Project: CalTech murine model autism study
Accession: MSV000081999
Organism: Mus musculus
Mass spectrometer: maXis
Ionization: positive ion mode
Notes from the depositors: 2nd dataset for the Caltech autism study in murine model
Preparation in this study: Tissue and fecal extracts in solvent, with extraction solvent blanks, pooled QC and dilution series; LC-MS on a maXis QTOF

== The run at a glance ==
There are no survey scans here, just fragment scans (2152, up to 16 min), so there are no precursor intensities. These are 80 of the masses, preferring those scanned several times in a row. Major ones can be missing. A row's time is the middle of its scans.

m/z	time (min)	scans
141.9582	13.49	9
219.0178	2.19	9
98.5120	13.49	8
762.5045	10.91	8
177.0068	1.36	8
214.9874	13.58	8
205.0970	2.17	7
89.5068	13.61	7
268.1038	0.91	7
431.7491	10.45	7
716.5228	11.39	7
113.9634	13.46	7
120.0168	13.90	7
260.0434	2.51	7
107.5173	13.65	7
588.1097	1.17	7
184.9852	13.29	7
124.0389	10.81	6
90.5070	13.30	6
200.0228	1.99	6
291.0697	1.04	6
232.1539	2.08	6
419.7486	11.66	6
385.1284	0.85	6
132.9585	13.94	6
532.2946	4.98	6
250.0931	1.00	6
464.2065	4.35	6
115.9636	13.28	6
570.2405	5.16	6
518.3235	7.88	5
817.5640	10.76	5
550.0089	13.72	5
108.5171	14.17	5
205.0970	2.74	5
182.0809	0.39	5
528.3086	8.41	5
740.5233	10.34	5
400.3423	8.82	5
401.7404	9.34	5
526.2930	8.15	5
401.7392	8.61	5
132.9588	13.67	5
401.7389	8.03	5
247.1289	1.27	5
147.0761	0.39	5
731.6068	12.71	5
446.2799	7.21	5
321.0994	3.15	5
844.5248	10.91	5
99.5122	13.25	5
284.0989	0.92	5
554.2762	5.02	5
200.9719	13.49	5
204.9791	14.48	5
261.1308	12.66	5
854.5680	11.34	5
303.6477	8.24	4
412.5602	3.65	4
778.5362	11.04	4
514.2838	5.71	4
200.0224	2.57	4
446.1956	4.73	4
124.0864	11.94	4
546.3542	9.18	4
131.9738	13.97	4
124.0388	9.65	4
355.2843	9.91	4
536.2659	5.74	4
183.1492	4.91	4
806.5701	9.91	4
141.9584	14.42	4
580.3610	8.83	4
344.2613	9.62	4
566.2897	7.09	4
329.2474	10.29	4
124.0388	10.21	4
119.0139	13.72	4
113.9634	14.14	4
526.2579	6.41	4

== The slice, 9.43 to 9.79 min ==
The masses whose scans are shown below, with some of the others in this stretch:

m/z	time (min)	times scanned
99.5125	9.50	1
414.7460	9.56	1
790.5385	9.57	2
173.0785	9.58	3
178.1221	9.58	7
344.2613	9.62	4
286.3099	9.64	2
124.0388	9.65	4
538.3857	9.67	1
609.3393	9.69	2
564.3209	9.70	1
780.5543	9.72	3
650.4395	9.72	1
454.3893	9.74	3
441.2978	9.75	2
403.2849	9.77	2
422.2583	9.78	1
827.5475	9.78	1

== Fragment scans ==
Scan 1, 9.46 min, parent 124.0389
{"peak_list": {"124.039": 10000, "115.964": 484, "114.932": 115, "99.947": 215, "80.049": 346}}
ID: The ion is C6H6NO2+.

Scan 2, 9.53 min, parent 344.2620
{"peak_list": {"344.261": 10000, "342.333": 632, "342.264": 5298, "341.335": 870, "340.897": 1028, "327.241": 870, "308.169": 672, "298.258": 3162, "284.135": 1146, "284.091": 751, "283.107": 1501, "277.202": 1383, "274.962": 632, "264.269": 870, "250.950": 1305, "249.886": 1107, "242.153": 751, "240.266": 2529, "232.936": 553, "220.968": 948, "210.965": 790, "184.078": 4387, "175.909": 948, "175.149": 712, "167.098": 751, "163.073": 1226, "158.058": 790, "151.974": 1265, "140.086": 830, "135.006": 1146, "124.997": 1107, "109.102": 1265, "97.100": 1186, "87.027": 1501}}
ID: Ion formula probably C19H38NO2S+. A better scan would help confirm this.

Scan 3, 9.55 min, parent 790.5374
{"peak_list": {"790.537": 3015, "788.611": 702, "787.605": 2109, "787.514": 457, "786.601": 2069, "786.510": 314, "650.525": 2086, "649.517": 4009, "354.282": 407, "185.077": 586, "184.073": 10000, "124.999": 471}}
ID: The ion is C45H77NO8P+. Confidence 1.00. Class: Glycerophospholipids.
Peak formulas, by exact mass: 124.999 C2H6O4P+; 184.073 C5H15NO4P+; 649.517 C43H69O4+; 650.525 C39H73NO4P+; 790.537 C45H77NO8P+ precursor

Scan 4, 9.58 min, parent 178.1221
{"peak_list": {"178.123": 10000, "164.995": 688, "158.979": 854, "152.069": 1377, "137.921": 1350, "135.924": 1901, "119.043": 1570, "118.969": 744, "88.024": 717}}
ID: Ion formula probably C11H16NO+.

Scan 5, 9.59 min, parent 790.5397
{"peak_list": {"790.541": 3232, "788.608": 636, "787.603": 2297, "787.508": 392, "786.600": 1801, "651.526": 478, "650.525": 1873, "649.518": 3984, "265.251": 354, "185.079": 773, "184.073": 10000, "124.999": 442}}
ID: The ion is C45H77NO8P+. Confidence 1.00. Class: Glycerophospholipids.
Peak formulas, by exact mass: 124.999 C2H6O4P+; 184.073 C5H15NO4P+; 649.518 C43H69O4+; 790.541 C45H77NO8P+ precursor

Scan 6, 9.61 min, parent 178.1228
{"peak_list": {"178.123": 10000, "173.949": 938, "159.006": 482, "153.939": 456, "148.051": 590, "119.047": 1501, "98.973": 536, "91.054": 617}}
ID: The ion is C11H16NO+.

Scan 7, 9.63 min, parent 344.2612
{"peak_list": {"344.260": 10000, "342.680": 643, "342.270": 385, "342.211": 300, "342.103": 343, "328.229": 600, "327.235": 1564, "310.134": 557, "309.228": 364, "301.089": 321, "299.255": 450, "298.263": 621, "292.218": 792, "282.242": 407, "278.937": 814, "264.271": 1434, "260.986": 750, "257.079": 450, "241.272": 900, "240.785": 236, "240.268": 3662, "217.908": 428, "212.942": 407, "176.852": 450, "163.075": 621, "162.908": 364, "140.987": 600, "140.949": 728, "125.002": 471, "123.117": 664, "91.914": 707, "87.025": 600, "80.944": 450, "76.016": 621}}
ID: Ion formula probably C19H38NO2S+. A better scan would help confirm this.

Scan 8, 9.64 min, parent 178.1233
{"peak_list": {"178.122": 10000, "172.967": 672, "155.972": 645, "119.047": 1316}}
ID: The ion is C11H16NO+. A better scan would help confirm this.

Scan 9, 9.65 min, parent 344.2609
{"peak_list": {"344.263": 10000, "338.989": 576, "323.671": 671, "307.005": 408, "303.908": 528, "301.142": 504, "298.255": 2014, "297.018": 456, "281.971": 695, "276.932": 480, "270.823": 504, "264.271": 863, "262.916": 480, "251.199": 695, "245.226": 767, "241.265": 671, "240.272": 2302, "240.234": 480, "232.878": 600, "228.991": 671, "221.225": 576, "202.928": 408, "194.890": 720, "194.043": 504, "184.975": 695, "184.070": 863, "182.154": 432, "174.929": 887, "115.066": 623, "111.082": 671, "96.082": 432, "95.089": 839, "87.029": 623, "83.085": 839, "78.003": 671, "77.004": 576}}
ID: Neutral losses: CH2O2 to 298.255.

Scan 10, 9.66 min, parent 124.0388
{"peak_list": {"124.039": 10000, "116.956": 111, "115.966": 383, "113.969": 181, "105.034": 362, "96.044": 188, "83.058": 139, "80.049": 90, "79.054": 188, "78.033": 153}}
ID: Ion formula probably C6H6NO2+.

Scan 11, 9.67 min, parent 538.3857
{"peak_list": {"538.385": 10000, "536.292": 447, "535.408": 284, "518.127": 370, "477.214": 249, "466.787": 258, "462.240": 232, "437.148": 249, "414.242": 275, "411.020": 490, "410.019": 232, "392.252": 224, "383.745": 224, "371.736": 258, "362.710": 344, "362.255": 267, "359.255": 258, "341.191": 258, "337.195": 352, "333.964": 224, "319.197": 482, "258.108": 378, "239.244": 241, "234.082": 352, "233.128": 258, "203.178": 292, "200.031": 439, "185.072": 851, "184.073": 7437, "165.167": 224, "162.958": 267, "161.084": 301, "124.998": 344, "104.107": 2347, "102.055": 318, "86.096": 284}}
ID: lysophosphatidylcholine; LPC 19:0; C27H56NO7P; [M+H]+.
Peak formulas, by exact mass: 102.055 C4H8NO2+; 104.107 C5H14NO+; 184.073 C5H15NO4P+; 200.031 C4H11NO6P+; 258.108 C8H21NO6P+; 538.385 C27H57NO7P+ precursor

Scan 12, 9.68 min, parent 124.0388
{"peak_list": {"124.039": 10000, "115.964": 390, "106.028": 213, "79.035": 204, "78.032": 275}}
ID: Ion formula probably C6H6NO2+. A better scan would help confirm this.

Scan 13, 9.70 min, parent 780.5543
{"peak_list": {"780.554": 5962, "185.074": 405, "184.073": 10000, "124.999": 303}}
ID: Lipid: PC 36:5 (C44H78NO8P, [M+H]+).
Peak formulas, by exact mass: 184.073 C5H15NO4P+; 780.554 C44H79NO8P+ precursor

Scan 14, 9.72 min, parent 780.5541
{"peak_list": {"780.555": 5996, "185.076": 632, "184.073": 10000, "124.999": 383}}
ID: Fragments are those of a phosphatidylcholine. Mass fits PC 36:5, C44H78NO8P, as [M+H]+.
Peak formulas, by exact mass: 184.073 C5H15NO4P+; 780.555 C44H79NO8P+ precursor

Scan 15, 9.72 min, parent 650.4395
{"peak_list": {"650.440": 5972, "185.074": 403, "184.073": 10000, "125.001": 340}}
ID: The ion is C33H65NO9P+. Confidence 1.00. Class: Glycerophospholipids.
Peak formulas, by exact mass: 184.073 C5H15NO4P+; 650.440 C33H65NO9P+ precursor

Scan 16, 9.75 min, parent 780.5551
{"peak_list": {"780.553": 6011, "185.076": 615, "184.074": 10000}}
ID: Fragments are those of a phosphatidylcholine. Mass fits PC 36:5, C44H78NO8P, as [M+H]+.
Peak formulas, by exact mass: 184.074 C5H15NO4P+; 780.553 C44H79NO8P+ precursor

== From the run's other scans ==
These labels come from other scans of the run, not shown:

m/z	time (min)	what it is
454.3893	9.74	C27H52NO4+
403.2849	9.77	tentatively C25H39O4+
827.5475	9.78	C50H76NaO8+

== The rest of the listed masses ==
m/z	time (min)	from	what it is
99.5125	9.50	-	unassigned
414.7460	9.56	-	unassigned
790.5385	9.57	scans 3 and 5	C45H77NO8P+
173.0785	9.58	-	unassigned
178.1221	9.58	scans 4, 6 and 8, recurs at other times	tentatively C11H16NO+ (perhaps background, or a peak's tail)
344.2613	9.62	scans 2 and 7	tentatively C19H38NO2S+
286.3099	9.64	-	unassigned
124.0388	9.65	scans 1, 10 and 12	probably C6H6NO2+
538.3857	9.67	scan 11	LPC 19:0, C27H56NO7P [M+H]+
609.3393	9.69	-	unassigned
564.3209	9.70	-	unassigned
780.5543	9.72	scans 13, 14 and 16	PC 36:5, C44H78NO8P [M+H]+
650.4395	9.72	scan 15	C33H65NO9P+
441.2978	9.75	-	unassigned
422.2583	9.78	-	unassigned